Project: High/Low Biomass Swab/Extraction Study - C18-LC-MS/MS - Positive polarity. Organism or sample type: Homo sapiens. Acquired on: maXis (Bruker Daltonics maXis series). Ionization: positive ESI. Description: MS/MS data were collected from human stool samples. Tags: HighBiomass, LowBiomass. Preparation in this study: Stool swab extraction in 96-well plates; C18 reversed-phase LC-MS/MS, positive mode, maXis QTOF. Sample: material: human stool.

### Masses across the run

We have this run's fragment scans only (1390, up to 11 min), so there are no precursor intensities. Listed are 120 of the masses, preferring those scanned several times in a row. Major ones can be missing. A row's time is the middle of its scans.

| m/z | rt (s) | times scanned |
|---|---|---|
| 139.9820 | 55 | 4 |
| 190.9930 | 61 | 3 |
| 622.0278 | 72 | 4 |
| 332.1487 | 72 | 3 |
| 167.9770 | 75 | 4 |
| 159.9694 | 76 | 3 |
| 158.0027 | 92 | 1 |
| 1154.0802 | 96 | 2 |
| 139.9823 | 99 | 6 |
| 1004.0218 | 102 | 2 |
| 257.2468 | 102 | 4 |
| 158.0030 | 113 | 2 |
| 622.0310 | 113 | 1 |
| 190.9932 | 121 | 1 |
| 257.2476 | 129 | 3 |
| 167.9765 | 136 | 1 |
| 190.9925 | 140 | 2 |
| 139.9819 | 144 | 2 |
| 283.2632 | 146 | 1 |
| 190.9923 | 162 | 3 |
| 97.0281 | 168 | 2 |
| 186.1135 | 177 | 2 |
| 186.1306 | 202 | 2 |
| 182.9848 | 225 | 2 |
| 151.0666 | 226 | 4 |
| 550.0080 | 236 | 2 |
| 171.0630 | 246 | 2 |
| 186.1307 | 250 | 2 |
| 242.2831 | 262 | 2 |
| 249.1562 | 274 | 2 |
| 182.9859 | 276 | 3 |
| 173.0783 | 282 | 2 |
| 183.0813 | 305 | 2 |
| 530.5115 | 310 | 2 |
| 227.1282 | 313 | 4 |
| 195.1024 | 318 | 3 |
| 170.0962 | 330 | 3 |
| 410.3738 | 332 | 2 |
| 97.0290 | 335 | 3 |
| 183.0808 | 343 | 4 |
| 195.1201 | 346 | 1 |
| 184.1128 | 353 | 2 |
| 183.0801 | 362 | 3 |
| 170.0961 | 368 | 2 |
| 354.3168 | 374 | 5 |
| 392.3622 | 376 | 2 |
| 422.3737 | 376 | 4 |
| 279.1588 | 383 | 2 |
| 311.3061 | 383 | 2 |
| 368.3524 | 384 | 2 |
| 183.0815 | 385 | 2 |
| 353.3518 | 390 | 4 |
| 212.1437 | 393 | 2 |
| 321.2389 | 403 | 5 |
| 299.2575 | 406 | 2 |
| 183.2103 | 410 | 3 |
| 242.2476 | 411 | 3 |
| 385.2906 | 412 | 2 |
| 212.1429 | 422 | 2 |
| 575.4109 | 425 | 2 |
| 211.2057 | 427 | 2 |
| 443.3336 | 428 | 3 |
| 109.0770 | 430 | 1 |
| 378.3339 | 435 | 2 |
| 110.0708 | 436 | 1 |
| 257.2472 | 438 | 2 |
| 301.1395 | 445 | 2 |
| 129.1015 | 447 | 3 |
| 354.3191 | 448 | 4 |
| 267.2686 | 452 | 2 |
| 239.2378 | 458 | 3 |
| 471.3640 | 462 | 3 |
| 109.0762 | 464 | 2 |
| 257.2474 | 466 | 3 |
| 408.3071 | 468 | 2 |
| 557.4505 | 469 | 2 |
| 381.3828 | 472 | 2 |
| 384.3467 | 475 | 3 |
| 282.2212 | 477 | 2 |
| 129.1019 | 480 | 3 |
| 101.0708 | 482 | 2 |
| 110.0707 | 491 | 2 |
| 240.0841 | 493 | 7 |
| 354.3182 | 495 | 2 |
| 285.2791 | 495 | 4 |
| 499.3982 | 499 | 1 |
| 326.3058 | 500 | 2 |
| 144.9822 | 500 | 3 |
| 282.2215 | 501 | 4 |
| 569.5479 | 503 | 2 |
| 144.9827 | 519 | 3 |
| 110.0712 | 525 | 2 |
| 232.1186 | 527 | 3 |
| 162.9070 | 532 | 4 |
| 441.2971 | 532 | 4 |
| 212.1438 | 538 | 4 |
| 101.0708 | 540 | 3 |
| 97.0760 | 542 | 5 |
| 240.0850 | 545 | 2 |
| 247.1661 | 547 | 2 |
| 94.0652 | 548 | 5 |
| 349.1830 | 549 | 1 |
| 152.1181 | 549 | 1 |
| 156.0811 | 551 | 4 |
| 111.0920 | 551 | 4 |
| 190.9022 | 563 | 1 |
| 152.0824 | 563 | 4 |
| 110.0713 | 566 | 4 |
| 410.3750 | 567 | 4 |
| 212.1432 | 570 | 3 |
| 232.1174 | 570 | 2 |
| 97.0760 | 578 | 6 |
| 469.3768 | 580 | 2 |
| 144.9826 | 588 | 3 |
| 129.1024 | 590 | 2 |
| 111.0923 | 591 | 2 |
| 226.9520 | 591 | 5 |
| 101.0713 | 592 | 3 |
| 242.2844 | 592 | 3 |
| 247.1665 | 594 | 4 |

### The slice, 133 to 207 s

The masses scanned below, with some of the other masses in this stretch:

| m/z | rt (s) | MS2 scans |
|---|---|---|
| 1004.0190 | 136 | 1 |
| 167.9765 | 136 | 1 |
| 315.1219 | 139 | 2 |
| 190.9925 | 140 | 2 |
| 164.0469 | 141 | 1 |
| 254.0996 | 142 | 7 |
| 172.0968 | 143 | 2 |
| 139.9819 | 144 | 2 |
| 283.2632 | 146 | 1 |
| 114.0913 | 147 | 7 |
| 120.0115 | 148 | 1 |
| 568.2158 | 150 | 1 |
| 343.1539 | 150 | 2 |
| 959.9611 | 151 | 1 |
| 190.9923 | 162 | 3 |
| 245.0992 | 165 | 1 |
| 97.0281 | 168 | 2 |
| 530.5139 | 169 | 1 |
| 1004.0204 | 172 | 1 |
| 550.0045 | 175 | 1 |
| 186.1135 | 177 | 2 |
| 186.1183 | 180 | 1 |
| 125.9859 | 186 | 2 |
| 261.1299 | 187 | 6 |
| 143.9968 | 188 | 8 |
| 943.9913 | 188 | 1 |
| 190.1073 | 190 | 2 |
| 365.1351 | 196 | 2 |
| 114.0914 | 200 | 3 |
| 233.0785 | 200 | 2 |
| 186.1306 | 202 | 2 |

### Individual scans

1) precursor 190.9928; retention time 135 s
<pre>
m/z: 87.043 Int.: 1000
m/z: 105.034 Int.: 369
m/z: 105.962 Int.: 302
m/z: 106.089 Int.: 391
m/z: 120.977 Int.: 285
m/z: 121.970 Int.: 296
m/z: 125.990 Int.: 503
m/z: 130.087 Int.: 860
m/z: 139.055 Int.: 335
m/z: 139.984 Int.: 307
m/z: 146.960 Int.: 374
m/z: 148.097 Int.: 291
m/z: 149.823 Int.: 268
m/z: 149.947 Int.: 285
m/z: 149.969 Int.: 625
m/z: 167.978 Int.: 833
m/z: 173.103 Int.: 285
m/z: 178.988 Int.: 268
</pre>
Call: No confident formula. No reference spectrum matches.

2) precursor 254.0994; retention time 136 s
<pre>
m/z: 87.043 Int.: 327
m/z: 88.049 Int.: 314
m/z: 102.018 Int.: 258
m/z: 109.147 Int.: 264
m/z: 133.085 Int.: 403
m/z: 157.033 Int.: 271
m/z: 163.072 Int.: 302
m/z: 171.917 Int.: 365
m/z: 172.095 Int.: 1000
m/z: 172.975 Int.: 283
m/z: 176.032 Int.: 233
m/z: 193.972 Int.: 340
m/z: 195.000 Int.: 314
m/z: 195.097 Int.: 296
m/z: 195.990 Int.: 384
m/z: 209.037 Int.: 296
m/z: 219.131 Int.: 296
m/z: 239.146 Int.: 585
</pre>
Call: Tentative composition C10H17NNaO5+. Another ion of the same compound would help confirm this. Much of the strong signal is not assigned to this ion.

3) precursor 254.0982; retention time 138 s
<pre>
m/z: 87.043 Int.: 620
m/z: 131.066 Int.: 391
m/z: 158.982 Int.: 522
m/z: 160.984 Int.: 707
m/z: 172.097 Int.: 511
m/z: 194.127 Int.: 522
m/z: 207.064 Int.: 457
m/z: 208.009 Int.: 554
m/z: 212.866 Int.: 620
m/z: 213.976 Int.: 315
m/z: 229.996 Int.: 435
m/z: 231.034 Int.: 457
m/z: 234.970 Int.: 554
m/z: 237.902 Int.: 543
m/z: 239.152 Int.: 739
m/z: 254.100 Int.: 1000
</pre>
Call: Tentative composition C10H17NNaO5+. Another ion of the same compound would help confirm this. Much of the strong signal is not assigned to this ion.

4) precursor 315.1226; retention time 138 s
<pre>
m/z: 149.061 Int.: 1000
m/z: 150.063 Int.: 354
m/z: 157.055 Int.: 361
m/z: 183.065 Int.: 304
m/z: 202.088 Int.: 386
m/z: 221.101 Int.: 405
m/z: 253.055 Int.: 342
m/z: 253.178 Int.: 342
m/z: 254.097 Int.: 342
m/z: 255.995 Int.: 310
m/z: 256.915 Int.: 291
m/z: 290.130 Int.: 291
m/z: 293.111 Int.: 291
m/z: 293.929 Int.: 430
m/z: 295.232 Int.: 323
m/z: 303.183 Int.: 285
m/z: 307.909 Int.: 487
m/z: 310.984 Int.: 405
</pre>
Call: Tentative composition C18H19O5+. A better scan would help confirm this. Much of the strong signal is not assigned to this ion.

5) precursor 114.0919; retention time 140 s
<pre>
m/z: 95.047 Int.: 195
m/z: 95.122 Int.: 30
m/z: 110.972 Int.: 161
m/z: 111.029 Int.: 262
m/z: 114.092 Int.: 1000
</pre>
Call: Tentative composition C6H12NO+.

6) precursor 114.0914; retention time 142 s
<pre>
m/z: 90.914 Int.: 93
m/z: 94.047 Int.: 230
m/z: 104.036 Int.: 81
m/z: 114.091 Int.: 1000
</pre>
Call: Tentative composition C6H12NO+.

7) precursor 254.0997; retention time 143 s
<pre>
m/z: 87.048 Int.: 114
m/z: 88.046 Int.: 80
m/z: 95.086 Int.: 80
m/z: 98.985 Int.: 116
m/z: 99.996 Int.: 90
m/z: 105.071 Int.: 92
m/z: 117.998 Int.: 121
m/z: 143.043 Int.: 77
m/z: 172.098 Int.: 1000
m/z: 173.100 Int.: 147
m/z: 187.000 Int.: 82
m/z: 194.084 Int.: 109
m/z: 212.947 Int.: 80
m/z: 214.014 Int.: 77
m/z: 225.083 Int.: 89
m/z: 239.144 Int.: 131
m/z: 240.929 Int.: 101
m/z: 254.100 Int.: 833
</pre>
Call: Tentative composition C10H17NNaO5+. Another ion of the same compound would help confirm this. Estimated probability 0.63.

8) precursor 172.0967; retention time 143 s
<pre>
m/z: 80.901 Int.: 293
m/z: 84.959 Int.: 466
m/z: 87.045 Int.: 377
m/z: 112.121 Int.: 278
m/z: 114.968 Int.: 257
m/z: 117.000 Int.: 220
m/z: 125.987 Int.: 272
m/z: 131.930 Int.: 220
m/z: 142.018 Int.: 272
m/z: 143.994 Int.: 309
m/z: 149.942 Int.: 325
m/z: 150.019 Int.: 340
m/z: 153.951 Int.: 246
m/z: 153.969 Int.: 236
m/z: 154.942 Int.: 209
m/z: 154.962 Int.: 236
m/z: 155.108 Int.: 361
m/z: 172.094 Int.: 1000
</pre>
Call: Low-mass fragments fit 87.045 C4H7O2+. No confident formula. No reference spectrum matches.

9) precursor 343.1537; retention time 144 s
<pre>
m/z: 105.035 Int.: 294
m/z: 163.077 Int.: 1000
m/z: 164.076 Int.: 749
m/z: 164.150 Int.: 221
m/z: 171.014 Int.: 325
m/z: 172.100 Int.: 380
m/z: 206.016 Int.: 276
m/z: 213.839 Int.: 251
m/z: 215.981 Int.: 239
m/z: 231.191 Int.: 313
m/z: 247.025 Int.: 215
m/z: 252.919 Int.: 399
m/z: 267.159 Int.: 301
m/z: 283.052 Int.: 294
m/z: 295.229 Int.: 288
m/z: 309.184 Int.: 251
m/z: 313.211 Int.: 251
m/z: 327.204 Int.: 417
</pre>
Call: Tentative composition C20H23O5+. A better scan would help confirm this. Much of the strong signal is not assigned to this ion.

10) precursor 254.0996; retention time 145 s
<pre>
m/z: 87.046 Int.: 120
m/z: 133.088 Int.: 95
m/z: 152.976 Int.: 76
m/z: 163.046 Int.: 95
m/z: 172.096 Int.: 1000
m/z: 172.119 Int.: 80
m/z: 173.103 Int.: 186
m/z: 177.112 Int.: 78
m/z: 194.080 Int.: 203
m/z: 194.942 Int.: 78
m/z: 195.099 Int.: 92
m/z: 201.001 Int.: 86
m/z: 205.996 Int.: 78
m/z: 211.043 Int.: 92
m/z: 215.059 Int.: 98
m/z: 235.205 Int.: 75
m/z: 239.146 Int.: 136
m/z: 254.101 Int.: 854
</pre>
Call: Tentative composition C10H17NNaO5+. Another ion of the same compound would help confirm this. Estimated probability 0.64.

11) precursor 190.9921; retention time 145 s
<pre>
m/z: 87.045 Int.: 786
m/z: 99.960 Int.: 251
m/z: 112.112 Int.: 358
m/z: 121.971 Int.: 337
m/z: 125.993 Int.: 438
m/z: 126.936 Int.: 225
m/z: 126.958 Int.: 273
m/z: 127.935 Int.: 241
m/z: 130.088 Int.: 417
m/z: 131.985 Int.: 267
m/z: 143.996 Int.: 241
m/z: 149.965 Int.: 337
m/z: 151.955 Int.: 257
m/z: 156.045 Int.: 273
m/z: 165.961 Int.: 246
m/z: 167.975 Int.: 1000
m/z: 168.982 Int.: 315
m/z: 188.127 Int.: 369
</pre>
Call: No confident formula. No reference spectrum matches.

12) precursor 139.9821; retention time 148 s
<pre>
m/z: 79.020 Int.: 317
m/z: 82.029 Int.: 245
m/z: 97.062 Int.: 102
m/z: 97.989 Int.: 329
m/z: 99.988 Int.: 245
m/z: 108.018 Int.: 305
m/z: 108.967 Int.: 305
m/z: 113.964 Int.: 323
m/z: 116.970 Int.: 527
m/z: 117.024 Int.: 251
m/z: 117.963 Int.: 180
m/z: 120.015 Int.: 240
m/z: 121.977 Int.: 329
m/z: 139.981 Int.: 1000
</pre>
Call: No confident formula. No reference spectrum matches.

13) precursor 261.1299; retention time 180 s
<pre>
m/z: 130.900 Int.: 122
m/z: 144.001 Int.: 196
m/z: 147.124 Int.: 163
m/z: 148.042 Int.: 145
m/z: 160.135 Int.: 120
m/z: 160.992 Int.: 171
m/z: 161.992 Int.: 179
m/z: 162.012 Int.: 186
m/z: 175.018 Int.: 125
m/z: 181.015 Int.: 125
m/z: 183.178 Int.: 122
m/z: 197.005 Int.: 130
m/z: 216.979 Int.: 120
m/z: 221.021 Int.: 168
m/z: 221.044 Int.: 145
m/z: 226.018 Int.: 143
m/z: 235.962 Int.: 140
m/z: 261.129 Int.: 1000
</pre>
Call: Low-mass fragments fit 147.124 C5H15N4O+. No confident formula. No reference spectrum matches.

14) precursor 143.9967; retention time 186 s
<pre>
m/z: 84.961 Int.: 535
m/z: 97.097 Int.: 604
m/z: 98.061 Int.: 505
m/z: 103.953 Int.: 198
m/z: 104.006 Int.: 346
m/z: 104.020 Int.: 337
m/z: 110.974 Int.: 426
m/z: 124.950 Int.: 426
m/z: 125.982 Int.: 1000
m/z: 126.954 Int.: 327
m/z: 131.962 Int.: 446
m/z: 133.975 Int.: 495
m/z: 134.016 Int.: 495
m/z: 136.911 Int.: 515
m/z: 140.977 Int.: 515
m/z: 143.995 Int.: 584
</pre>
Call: Reads as inorganic or metal-containing ion. A better scan would help confirm this. Estimated probability 0.72.

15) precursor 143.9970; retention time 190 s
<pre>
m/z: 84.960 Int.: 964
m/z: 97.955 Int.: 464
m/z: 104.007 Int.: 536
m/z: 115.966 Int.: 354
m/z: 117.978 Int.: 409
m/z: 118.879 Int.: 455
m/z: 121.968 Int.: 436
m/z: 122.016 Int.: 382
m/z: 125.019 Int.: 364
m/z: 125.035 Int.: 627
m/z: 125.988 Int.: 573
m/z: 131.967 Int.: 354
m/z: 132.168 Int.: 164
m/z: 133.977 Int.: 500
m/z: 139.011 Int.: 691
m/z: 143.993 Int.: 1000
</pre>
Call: Reads as inorganic or metal-containing ion. A better scan would help confirm this. Estimated probability 0.62.

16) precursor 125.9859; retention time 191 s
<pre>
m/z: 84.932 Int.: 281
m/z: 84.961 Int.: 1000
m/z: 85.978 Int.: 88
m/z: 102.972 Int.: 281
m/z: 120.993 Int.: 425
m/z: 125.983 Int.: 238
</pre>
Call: Reads as inorganic or metal-containing ion. A better scan would help confirm this. Estimated probability 0.52.

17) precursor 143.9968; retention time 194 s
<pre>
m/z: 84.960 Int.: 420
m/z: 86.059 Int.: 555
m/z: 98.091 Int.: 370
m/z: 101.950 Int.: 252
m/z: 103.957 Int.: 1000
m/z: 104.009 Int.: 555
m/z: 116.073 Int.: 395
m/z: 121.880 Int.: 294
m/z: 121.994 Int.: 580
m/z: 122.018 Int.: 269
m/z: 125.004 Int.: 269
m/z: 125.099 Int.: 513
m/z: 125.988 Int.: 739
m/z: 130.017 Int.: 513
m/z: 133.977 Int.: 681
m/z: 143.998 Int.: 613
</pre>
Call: Reads as inorganic or metal-containing ion. A better scan would help confirm this. Estimated probability 0.57.

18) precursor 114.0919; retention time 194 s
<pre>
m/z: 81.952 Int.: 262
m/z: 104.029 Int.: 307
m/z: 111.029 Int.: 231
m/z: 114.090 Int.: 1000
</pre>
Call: Tentative composition C6H12NO+. A better scan would help confirm this.

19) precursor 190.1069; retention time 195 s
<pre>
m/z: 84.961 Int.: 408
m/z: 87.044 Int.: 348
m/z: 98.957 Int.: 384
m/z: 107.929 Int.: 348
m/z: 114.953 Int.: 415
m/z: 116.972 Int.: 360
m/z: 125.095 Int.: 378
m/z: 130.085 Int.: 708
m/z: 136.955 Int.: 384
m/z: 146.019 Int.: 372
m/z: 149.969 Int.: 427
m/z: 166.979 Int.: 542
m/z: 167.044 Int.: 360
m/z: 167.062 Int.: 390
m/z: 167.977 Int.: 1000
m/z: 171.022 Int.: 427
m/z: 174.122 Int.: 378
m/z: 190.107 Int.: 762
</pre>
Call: Neutral losses: C2H4O2 to 130.085. Tentative composition C8H16NO4+. A better scan would help confirm this. Much of the strong signal is not assigned to this ion.

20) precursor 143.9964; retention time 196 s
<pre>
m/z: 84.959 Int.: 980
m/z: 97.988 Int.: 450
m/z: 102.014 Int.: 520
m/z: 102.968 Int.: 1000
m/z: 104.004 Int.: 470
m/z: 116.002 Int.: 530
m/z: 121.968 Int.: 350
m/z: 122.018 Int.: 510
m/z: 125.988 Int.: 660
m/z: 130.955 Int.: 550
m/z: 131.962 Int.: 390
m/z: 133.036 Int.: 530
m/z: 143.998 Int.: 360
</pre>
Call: Reads as inorganic or metal-containing ion. A better scan would help confirm this. Estimated probability 0.56.

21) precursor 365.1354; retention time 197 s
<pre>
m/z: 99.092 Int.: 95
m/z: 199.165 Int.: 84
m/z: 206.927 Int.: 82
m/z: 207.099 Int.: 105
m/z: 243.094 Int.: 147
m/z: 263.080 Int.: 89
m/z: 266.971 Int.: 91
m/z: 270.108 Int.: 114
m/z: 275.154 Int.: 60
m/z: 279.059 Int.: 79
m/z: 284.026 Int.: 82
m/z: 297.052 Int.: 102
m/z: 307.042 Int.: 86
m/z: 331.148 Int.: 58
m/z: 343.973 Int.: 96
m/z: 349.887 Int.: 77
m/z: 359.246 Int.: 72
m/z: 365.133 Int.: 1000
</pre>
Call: Ion formula C20H22NaO5+; adduct and structure open. Another ion of the same compound would help confirm this.

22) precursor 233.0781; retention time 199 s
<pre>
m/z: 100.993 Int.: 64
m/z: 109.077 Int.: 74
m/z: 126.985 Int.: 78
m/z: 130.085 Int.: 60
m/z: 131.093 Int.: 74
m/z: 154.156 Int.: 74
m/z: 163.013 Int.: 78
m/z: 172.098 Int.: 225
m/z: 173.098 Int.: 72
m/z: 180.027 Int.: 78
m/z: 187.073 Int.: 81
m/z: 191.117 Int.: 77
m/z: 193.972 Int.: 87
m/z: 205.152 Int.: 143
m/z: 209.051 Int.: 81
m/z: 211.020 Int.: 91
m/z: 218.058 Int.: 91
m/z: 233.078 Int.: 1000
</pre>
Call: Neutral losses: CH2O2 to 187.073. Tentative composition C11H14NaO4+. Another ion of the same compound would help confirm this.

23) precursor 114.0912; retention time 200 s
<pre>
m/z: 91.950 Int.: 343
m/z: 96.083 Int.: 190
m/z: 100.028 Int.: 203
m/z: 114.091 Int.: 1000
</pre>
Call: Tentative composition C6H12NO+.

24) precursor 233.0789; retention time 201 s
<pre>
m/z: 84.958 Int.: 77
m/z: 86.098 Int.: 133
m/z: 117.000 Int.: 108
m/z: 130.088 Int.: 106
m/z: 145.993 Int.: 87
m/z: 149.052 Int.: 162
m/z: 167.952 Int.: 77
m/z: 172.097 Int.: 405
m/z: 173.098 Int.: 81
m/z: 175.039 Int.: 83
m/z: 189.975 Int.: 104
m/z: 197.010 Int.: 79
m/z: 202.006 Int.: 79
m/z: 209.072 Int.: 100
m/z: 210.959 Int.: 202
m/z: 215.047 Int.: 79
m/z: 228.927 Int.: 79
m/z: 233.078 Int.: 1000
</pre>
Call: Low-mass fragments fit 130.088 C6H12NO2+. No confident formula. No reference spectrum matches.

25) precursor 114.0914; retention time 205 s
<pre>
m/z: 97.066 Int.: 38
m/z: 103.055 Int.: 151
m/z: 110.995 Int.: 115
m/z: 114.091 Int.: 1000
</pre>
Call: Neutral losses: NH3 to 97.066. Ion formula C6H12NO+; adduct and structure open.

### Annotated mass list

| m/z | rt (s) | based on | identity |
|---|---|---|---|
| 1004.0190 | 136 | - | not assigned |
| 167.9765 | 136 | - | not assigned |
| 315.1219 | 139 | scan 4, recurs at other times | tentatively C18H19O5+ (the spectrum may be mixed) (perhaps background, or a peak's tail) |
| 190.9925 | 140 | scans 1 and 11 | not assigned |
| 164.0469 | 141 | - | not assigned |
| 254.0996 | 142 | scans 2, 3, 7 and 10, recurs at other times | tentatively C10H17NNaO5+ (the spectrum may be mixed) (perhaps background, or a peak's tail) |
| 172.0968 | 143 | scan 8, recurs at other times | not assigned (perhaps background, or a peak's tail) |
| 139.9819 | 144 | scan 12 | not assigned |
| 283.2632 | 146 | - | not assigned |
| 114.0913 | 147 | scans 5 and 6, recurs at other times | tentatively C6H12NO+ (perhaps background, or a peak's tail) |
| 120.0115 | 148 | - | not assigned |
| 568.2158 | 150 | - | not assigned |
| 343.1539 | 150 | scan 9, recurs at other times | tentatively C20H23O5+ (the spectrum may be mixed) (perhaps background, or a peak's tail) |
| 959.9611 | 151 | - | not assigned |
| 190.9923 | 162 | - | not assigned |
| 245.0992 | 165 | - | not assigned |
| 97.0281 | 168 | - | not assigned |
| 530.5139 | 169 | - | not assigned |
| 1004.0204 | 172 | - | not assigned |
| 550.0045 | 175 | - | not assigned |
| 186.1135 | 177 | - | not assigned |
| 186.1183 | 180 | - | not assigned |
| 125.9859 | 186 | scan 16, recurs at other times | probably an inorganic or metal-containing ion (perhaps background, or a peak's tail) |
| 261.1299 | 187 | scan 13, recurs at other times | not assigned (perhaps background, or a peak's tail) |
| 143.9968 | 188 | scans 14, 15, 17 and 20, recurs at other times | probably an inorganic or metal-containing ion (perhaps background, or a peak's tail) |
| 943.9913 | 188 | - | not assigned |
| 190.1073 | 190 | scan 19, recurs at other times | tentatively C8H16NO4+ (the spectrum may be mixed) (perhaps background, or a peak's tail) |
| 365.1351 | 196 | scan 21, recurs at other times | probably C20H22NaO5+ (perhaps background, or a peak's tail) |
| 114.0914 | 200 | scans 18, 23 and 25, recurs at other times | tentatively C6H12NO+ (perhaps background, or a peak's tail) |
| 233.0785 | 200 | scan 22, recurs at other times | tentatively C11H14NaO4+ (perhaps background, or a peak's tail) |
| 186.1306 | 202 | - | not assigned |